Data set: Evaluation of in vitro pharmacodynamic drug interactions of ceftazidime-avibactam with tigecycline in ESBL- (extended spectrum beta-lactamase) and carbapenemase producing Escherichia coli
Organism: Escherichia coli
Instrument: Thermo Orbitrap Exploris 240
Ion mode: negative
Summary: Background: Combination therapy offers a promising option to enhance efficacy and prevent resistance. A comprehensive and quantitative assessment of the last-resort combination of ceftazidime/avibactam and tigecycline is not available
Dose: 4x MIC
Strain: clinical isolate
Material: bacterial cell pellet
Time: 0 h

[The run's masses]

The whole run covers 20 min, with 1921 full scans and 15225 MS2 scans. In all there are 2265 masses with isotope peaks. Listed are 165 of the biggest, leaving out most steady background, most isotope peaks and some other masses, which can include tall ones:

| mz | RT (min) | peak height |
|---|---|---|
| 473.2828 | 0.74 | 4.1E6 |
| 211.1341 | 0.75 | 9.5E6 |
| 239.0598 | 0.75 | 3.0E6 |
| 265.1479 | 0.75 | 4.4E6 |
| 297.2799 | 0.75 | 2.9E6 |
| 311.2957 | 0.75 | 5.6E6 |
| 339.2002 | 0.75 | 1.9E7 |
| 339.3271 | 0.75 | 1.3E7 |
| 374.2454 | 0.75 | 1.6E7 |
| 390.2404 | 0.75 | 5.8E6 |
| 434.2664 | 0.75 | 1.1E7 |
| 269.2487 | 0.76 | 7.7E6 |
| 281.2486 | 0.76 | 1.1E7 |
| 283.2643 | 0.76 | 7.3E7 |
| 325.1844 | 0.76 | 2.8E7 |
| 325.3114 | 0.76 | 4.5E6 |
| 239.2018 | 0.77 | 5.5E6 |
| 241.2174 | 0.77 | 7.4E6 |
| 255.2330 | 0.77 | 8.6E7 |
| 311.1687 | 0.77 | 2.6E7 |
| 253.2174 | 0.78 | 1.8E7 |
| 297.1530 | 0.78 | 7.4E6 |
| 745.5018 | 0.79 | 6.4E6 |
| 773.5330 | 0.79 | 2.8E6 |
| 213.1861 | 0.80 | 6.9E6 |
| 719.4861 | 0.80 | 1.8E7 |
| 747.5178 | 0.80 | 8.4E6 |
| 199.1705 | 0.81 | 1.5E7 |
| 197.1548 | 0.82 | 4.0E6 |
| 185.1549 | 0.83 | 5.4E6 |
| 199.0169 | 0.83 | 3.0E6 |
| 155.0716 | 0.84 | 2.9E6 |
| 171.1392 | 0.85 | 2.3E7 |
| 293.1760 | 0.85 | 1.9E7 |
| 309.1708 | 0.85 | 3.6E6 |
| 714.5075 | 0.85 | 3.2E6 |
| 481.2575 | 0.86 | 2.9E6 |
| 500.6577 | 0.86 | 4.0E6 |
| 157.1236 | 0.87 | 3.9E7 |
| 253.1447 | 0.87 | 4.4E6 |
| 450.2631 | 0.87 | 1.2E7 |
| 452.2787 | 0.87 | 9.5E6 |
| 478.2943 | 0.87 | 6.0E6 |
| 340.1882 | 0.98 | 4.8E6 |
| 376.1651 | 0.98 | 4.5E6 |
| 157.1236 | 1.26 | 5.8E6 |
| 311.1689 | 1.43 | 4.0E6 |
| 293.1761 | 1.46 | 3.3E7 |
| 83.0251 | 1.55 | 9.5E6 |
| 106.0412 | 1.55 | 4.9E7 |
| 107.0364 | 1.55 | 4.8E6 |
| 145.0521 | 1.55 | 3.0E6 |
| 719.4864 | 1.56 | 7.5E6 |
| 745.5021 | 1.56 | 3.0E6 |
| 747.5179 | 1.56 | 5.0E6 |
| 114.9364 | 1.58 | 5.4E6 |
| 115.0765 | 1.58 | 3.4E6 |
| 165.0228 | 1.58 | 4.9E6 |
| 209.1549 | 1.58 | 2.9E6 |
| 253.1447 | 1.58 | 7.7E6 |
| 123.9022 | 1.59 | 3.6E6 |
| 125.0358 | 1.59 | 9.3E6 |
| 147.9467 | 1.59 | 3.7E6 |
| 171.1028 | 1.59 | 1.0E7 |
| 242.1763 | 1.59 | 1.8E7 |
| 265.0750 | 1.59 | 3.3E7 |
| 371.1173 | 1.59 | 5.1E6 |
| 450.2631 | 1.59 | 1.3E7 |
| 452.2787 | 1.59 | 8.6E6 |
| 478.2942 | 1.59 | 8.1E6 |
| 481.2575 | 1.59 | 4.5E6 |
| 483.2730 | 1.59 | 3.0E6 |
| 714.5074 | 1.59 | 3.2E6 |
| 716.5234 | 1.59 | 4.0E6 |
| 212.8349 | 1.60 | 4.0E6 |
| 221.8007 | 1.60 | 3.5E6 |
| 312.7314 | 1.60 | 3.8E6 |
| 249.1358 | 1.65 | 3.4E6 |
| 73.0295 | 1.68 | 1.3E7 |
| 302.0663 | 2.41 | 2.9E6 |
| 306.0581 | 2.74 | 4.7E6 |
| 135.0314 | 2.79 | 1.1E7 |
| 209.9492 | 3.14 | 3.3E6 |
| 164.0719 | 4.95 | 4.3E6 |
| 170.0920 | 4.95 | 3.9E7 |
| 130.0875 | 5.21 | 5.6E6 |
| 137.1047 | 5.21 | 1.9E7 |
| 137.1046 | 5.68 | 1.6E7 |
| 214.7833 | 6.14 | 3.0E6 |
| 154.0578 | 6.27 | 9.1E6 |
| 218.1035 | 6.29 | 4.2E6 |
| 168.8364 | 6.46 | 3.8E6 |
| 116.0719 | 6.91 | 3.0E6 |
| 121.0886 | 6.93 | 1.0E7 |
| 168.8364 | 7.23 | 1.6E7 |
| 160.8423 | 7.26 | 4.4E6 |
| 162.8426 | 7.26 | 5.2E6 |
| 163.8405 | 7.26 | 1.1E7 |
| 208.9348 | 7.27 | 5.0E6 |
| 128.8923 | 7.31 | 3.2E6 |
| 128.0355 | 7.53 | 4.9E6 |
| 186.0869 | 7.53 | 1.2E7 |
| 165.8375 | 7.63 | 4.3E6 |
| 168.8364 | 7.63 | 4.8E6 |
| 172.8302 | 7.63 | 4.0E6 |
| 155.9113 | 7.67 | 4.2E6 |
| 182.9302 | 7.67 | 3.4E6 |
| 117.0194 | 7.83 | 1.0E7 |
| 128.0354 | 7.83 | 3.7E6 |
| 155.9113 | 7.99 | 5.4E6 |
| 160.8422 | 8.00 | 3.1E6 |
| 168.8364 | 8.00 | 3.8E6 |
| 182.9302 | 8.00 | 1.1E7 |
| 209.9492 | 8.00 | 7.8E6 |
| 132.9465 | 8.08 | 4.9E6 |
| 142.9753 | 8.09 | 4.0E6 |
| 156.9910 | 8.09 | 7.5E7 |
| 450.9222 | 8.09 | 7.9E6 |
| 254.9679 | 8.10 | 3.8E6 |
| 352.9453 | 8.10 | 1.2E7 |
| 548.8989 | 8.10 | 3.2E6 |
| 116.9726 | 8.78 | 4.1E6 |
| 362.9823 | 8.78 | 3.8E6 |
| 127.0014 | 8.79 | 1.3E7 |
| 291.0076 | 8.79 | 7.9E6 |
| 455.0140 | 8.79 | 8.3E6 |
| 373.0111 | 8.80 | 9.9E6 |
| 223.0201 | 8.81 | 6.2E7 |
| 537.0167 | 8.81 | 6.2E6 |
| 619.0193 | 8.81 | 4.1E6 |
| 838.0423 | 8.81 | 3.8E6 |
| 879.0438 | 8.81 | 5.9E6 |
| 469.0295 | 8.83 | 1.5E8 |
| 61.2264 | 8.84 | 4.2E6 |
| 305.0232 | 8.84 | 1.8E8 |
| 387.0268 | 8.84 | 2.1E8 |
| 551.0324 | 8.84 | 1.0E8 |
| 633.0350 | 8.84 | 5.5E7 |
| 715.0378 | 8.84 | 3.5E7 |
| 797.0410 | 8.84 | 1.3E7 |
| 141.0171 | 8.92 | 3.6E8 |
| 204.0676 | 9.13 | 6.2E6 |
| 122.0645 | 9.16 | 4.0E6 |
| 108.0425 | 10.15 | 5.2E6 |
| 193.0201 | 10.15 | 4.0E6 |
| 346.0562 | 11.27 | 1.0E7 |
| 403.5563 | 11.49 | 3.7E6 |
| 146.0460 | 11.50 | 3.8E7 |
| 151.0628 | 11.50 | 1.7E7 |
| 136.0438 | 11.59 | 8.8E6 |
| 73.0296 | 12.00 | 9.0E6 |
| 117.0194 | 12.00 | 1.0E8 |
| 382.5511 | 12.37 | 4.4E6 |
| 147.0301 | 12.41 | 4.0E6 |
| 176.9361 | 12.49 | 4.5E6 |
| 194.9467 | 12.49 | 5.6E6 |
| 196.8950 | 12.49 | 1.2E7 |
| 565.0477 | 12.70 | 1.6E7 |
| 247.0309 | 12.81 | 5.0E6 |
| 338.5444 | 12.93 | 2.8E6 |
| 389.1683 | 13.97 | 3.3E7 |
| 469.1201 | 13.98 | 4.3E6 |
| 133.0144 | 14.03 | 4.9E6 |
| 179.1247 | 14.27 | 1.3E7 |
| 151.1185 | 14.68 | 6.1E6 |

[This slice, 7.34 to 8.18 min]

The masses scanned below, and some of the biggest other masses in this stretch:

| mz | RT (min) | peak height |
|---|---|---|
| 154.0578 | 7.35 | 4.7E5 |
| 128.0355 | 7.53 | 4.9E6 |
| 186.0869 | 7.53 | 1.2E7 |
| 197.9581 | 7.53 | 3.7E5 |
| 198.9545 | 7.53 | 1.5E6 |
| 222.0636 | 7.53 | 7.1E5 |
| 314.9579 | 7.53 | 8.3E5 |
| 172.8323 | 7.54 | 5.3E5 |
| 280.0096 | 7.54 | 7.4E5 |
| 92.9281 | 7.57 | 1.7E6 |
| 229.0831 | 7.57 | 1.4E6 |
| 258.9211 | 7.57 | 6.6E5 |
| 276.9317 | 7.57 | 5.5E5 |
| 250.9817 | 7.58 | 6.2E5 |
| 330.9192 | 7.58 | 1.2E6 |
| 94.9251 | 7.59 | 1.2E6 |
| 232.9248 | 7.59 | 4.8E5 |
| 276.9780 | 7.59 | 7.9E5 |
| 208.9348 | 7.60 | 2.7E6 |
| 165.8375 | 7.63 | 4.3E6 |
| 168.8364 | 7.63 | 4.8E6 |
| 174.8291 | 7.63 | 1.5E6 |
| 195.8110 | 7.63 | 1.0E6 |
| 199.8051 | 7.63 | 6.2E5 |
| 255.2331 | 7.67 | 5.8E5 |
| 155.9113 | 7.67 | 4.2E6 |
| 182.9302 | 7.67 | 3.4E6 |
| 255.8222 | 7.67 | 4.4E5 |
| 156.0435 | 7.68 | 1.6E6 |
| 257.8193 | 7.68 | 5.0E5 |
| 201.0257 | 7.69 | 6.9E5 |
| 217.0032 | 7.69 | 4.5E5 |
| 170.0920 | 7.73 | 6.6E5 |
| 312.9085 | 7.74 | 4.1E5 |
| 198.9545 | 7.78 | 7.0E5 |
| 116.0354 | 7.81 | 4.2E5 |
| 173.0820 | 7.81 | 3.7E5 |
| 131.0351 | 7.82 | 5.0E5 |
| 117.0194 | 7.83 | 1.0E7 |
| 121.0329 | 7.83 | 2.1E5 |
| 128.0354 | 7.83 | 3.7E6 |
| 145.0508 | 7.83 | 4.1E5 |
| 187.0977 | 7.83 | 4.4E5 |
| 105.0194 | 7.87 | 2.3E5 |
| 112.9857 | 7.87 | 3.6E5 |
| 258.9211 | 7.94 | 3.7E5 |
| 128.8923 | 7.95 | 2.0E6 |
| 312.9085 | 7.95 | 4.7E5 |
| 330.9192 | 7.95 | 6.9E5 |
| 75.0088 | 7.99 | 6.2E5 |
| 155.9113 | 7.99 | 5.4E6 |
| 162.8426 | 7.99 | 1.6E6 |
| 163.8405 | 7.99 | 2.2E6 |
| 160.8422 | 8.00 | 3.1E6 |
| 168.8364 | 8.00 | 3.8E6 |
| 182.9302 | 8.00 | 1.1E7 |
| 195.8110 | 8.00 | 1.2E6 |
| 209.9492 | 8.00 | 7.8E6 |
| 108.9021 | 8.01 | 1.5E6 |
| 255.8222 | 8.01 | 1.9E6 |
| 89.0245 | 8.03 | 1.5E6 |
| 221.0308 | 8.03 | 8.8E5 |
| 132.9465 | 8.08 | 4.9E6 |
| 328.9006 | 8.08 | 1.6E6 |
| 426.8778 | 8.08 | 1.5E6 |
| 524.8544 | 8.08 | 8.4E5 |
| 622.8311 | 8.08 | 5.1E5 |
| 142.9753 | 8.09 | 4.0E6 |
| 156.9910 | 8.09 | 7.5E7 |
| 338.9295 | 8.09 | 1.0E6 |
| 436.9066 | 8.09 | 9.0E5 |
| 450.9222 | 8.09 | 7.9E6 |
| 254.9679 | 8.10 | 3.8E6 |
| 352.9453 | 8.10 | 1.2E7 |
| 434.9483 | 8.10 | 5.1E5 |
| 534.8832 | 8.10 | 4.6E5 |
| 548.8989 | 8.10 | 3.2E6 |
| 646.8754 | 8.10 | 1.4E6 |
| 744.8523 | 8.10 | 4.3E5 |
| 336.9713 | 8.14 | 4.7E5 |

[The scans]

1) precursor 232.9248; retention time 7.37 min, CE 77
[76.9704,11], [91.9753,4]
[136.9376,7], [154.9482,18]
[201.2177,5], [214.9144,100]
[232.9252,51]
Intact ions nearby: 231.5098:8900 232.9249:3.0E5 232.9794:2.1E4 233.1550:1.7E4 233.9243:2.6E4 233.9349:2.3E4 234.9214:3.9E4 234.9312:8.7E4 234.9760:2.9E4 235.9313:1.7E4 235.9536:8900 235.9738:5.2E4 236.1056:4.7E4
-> Likely inorganic or metal-containing ion.

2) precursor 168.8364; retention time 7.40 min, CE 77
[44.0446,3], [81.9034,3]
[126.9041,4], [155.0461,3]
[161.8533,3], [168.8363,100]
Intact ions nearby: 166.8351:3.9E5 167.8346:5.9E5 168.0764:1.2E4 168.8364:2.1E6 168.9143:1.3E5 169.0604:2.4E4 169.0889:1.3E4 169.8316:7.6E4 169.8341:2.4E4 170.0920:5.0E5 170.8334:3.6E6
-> Likely inorganic or metal-containing ion.

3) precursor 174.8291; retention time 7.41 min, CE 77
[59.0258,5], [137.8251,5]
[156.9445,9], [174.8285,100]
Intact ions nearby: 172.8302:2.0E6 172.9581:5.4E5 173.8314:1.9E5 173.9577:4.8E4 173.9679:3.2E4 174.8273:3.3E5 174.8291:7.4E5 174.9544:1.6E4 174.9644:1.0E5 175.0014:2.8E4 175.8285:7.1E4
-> Likely inorganic or metal-containing ion. This scan alone may not settle the call.

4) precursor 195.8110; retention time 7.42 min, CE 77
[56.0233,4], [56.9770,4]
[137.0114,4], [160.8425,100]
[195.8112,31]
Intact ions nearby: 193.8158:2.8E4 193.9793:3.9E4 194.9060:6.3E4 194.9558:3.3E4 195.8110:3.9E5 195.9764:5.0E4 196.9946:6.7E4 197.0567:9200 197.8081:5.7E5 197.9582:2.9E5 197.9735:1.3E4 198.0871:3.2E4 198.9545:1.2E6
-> Likely inorganic or metal-containing ion.

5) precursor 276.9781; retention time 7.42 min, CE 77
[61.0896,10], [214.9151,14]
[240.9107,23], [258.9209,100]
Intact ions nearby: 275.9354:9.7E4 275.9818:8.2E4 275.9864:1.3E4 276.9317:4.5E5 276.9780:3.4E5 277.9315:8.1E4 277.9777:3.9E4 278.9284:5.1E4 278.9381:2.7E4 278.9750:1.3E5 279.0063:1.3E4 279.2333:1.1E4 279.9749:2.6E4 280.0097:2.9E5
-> Likely inorganic or metal-containing ion. The spectrum may be mixed.

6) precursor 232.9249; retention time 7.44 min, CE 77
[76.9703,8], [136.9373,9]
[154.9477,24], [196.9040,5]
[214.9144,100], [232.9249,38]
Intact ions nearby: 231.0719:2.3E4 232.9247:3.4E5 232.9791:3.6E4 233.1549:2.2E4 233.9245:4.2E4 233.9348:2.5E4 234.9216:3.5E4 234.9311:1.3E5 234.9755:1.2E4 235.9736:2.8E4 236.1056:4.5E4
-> Likely inorganic or metal-containing ion.

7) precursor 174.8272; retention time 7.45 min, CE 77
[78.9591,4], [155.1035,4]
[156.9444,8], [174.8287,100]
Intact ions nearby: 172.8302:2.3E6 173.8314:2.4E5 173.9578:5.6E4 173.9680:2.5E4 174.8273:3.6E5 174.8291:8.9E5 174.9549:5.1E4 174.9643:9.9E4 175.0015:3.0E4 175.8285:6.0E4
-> Likely inorganic or metal-containing ion. This scan alone may not settle the call.

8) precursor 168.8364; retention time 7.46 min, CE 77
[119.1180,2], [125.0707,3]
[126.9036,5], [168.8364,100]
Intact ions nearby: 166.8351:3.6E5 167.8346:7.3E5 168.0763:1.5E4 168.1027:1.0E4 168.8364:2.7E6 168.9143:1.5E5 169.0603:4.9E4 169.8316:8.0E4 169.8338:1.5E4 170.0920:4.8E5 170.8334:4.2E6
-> Likely inorganic or metal-containing ion. This scan alone may not settle the call.

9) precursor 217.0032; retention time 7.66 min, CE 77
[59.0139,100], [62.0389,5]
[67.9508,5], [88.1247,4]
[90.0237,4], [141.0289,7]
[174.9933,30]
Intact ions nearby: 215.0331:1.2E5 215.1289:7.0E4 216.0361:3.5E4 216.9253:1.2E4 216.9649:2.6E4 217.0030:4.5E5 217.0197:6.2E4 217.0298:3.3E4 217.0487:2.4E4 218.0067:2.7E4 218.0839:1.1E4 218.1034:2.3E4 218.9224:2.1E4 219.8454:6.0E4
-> Neutral losses: C2H2O to 174.9933. Candidate ion formulas, none certain: C4H11O6P2- 0.15. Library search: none.

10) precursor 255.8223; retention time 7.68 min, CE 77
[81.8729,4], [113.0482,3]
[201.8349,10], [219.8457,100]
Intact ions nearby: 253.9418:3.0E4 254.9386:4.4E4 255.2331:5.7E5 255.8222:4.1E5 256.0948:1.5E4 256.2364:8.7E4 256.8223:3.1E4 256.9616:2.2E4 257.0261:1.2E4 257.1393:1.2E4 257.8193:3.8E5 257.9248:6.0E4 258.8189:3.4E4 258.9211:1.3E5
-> Likely inorganic or metal-containing ion.

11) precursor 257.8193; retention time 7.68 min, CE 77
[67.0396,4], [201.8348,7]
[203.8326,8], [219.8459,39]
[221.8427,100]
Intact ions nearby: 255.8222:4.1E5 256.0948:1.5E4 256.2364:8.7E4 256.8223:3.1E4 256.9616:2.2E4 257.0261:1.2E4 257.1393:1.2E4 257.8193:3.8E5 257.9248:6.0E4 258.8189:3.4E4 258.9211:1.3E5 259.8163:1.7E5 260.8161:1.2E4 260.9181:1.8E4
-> Likely inorganic or metal-containing ion.

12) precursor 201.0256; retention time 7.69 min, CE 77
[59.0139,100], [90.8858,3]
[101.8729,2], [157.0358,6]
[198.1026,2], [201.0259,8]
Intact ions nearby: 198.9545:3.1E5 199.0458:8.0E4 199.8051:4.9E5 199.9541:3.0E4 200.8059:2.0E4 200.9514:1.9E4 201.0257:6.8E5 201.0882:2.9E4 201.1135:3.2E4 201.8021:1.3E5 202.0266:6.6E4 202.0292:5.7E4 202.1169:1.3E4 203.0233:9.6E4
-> Candidate ion formulas, none certain: C5H13O4S2- 0.08. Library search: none.

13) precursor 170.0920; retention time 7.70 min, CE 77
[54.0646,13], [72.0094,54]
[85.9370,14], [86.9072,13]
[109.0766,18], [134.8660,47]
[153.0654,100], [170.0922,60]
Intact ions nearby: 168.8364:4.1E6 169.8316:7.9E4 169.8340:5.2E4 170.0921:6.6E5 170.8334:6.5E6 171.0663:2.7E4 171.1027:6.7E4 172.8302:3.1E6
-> Neutral losses: NH3 to 153.0654. Formula: undetermined. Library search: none.

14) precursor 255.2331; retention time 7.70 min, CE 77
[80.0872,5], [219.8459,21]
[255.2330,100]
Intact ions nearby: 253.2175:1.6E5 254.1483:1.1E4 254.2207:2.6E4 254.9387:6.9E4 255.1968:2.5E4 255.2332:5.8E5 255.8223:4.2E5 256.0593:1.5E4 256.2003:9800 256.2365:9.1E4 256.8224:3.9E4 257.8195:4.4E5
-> Ion formula C16H31O2-; adduct and structure open. This scan alone may not settle the call.

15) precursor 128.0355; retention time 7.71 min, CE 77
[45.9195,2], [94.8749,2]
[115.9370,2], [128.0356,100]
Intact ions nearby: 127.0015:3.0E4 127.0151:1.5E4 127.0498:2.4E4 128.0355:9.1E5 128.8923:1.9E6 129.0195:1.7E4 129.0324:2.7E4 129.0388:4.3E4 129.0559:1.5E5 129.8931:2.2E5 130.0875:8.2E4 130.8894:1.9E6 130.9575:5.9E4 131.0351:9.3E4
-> Best ion formula, uncertain: C5H6NO3-.

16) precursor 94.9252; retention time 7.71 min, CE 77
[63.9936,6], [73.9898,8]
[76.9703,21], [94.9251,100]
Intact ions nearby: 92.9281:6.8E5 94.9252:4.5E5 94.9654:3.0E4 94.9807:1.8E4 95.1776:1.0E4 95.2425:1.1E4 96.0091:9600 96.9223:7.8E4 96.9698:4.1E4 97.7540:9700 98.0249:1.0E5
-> Likely inorganic or metal-containing ion. This scan alone may not settle the call.

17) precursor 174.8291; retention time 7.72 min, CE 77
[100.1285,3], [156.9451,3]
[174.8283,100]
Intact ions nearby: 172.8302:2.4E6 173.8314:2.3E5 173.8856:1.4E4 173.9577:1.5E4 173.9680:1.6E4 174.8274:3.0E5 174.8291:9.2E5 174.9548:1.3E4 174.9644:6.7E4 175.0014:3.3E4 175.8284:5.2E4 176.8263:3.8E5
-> Likely inorganic or metal-containing ion. This scan alone may not settle the call.

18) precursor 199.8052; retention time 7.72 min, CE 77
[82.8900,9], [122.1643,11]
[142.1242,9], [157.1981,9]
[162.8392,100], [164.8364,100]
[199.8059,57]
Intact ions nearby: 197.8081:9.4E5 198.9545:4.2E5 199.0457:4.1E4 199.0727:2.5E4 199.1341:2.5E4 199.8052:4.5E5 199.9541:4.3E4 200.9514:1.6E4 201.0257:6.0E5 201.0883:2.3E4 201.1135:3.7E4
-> Likely inorganic or metal-containing ion. This scan alone may not settle the call.

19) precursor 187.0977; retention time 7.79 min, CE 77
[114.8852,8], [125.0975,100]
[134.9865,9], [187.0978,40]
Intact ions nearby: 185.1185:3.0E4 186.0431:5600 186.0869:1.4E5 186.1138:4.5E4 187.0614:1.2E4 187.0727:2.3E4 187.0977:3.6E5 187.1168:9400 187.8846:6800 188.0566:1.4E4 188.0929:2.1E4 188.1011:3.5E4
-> Likely formula C9H16O4 ([M-H]-, ion C9H15O4-).
Annotated peaks:
125.0975 = C8H13O- loss of CH2O3
187.0978 = precursor

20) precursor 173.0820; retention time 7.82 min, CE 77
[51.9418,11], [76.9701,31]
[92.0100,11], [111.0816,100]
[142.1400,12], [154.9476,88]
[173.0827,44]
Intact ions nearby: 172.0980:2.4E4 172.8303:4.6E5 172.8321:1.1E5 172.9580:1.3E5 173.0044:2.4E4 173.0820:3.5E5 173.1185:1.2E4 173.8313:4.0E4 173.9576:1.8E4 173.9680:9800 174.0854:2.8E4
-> Likely formula C8H14O4 ([M-H]-, ion C8H13O4-). The spectrum may be mixed.

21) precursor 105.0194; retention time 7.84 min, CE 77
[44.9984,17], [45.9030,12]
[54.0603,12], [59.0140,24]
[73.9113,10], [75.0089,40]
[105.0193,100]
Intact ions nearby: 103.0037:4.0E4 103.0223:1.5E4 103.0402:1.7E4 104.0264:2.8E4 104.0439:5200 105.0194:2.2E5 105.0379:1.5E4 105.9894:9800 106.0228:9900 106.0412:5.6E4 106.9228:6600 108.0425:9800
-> Ion formula C3H5O4-; adduct and structure open. Class: Organooxygen compounds.
Annotated peaks:
44.9984 = CHO2- loss of C2H4O2
59.0140 = C2H3O2- loss of CH2O2
75.0089 = C2H3O3- loss of CH2O
105.0193 = precursor

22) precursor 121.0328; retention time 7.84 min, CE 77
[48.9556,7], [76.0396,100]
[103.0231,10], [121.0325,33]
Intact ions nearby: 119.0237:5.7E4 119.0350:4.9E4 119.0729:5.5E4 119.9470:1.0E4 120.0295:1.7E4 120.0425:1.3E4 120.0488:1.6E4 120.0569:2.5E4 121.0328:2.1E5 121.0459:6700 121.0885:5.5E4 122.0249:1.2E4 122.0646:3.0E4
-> Best ion formula, uncertain: C4H9O2S-. Much of the strong signal is not assigned to this ion.

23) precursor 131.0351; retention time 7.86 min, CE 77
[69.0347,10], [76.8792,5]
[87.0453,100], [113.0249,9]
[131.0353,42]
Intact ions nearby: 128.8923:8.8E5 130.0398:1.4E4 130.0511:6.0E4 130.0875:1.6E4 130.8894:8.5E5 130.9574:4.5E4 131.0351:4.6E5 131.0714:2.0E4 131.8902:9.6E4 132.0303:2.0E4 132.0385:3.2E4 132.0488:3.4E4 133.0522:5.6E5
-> [M-H]- of C5H8O4; best candidate, uncertain: Glutaric acid, O=C(O)CCCC(=O)O. The spectrum may be mixed.
Chance of each structure for C5H8O4 [M-H]-:
Glutaric acid, O=C(O)CCCC(=O)O 0.52
Methylsuccinic acid, CC(CC(=O)O)C(=O)O 0.04
2-hydroxy-2-methyl-3-oxobutanoic acid, CC(=O)C(C)(O)C(=O)O 0.03
none of these 0.41
Annotated peaks:
69.0347 = C4H5O- loss of CH2O3
87.0453 = C4H7O2- loss of CO2
113.0249 = C5H5O3- loss of H2O
131.0353 = precursor

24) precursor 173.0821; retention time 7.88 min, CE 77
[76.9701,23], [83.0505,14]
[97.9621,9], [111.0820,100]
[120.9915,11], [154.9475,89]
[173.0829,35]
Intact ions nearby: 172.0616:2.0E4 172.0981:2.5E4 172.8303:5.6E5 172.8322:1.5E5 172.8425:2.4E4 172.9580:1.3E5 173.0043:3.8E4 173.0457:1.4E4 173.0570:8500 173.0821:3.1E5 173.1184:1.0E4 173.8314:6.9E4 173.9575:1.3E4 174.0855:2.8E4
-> Likely formula C8H14O4 ([M-H]-, ion C8H13O4-). The spectrum may be mixed.

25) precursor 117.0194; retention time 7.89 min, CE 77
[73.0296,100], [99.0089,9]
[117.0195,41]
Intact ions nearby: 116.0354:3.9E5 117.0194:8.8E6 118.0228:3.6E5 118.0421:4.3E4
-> [M-H]- of C4H6O4; a weak lead is Succinic acid, O=C(O)CCC(=O)O or something close to it.
Chance of each structure for C4H6O4 [M-H]-:
Succinic acid, O=C(O)CCC(=O)O 0.47
none of these 0.53
Annotated peaks:
73.0296 = C3H5O2- loss of CO2
99.0089 = C4H3O3- loss of H2O
117.0195 = precursor

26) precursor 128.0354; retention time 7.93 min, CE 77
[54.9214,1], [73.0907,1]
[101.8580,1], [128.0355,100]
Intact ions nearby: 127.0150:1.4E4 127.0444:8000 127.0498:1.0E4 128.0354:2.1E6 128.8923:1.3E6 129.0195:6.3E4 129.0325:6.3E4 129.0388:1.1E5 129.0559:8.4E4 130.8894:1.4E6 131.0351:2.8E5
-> Ion formula C5H6NO3-; adduct and structure open.

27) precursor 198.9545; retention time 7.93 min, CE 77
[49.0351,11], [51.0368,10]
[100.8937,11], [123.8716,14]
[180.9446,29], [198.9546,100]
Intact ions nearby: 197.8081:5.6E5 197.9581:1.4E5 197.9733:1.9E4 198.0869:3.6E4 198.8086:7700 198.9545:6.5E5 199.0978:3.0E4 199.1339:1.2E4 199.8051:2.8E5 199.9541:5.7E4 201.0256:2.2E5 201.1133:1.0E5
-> Likely inorganic or metal-containing ion.

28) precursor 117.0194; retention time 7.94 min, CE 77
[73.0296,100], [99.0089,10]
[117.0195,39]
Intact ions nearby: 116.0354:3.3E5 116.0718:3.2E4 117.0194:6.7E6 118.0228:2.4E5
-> [M-H]- of C4H6O4; a weak lead is Succinic acid, O=C(O)CCC(=O)O or something close to it.
Chance of each structure for C4H6O4 [M-H]-:
Succinic acid, O=C(O)CCC(=O)O 0.47
none of these 0.53
Annotated peaks:
73.0296 = C3H5O2- loss of CO2
99.0089 = C4H3O3- loss of H2O
117.0195 = precursor

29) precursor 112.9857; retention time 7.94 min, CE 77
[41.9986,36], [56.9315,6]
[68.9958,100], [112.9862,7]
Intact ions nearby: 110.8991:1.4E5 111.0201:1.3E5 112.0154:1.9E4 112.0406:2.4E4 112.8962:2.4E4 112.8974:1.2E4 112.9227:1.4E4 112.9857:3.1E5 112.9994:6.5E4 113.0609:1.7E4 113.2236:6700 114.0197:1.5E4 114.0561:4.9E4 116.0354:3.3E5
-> [M-H]- of C2HF3O2; best candidate, uncertain: Trifluoroacetic acid, O=C(O)C(F)(F)F. Class: Carboxylic acids and derivatives.
Chance of each structure for C2HF3O2 [M-H]-:
Trifluoroacetic acid, O=C(O)C(F)(F)F 0.60
2,2-difluoro-2-hydroxyacetyl fluoride, O=C(F)C(O)(F)F 0.06
3,3,4-trifluorodioxetane, FC1OOC1(F)F 0.05
none of these 0.29
Annotated peaks:
68.9958 = CF3- loss of CO2
112.9862 = precursor

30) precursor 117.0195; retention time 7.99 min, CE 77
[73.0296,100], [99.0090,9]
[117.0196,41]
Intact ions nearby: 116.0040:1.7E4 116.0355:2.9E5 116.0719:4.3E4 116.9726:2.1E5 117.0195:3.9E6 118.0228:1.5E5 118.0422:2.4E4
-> [M-H]- of C4H6O4; a weak lead is Succinic acid, O=C(O)CCC(=O)O or something close to it.
Chance of each structure for C4H6O4 [M-H]-:
Succinic acid, O=C(O)CCC(=O)O 0.47
none of these 0.53
Annotated peaks:
73.0296 = C3H5O2- loss of CO2
99.0090 = C4H3O3- loss of H2O
117.0196 = precursor

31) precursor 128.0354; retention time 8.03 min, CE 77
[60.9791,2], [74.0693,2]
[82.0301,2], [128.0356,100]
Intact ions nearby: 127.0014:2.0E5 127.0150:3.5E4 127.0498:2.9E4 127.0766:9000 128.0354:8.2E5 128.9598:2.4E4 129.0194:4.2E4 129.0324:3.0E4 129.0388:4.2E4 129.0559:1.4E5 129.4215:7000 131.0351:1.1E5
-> Ion formula C5H6NO3-; adduct and structure open.

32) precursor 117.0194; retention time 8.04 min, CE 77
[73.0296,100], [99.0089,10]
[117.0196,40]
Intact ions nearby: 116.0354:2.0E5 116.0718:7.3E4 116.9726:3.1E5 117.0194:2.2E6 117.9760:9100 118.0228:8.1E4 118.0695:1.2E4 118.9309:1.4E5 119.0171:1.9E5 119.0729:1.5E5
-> Likely Succinic acid, O=C(O)CCC(=O)O (C4H6O4, [M-H]-).
Chance of each structure for C4H6O4 [M-H]-:
Succinic acid, O=C(O)CCC(=O)O 0.78
none of these 0.22
Annotated peaks:
73.0296 = C3H5O2- loss of CO2
99.0089 = C4H3O3- loss of H2O
117.0196 = precursor

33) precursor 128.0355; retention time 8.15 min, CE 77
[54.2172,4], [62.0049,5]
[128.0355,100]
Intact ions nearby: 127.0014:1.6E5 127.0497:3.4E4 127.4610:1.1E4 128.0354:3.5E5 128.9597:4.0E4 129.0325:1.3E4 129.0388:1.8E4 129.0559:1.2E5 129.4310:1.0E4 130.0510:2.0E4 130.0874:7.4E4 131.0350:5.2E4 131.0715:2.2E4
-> Ion formula C5H6NO3-; adduct and structure open. This scan alone may not settle the call.

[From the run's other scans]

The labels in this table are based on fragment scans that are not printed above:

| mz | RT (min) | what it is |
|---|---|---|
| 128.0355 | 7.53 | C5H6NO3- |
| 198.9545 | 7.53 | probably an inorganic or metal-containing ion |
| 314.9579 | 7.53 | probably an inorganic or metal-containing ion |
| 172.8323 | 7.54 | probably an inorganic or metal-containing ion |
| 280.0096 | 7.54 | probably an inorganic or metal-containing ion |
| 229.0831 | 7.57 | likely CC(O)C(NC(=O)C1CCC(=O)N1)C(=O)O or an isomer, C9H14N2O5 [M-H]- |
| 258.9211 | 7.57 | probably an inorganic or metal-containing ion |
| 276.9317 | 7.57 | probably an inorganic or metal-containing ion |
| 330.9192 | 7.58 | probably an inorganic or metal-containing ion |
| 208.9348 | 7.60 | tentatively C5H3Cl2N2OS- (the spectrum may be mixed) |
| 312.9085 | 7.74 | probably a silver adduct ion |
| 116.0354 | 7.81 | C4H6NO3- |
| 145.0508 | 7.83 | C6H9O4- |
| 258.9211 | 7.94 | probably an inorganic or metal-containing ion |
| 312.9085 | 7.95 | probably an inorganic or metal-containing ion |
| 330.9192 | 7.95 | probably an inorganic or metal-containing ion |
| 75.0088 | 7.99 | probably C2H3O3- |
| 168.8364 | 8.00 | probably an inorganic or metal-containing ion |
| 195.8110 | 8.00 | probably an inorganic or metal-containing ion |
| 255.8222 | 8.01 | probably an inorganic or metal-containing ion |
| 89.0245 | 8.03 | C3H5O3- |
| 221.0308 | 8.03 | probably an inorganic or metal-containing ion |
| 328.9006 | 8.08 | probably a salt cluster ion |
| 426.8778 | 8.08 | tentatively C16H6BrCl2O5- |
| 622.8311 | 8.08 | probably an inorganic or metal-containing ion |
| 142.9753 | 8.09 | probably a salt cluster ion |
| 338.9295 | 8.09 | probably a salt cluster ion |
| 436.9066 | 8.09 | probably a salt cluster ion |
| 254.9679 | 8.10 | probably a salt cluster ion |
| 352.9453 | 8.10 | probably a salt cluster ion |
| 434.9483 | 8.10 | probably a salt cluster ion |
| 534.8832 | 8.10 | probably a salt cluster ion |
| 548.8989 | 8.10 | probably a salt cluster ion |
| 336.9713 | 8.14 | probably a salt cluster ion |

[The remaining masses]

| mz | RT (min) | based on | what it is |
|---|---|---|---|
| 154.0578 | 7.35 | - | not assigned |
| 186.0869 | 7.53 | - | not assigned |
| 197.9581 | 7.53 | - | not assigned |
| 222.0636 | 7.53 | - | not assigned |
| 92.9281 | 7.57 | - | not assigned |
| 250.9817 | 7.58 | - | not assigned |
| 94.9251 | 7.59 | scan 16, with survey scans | probably an isotope peak of 92.9281 |
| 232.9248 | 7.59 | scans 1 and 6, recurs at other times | probably an inorganic or metal-containing ion (perhaps background, or a peak's tail) |
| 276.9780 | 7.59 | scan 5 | probably an inorganic or metal-containing ion |
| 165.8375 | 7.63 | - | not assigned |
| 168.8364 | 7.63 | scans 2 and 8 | probably an inorganic or metal-containing ion |
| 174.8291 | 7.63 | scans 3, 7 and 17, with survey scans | probably an isotope peak of 172.8302 |
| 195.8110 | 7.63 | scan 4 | probably an inorganic or metal-containing ion |
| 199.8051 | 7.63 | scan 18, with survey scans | probably an isotope peak of 197.8081 |
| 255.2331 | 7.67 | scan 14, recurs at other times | probably C16H31O2- (perhaps background, or a peak's tail) |
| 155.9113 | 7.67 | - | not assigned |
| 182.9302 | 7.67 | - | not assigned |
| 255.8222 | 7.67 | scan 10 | probably an inorganic or metal-containing ion |
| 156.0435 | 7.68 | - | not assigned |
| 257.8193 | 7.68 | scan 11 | probably an inorganic or metal-containing ion |
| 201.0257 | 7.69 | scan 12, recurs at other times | not assigned (perhaps background, or a peak's tail) |
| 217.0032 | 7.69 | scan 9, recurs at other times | not assigned (perhaps background, or a peak's tail) |
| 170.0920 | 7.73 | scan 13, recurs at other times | not assigned (perhaps background, or a peak's tail) |
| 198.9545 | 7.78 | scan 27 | probably an inorganic or metal-containing ion |
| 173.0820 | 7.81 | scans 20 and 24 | probably C8H14O4 [M-H]- (the spectrum may be mixed) |
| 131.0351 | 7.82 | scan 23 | tentatively Glutaric acid, C5H8O4 [M-H]- (the spectrum may be mixed) |
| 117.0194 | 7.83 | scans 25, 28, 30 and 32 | likely Succinic acid, C4H6O4 [M-H]- |
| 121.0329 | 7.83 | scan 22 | tentatively C4H9O2S- (the spectrum may be mixed) |
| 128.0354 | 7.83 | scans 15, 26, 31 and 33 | tentatively C5H6NO3- |
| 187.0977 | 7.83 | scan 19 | probably C9H16O4 [M-H]- |
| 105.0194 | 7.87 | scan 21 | C3H5O4- |
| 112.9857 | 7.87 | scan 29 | tentatively Trifluoroacetic acid, C2HF3O2 [M-H]-, usually a lab contaminant |
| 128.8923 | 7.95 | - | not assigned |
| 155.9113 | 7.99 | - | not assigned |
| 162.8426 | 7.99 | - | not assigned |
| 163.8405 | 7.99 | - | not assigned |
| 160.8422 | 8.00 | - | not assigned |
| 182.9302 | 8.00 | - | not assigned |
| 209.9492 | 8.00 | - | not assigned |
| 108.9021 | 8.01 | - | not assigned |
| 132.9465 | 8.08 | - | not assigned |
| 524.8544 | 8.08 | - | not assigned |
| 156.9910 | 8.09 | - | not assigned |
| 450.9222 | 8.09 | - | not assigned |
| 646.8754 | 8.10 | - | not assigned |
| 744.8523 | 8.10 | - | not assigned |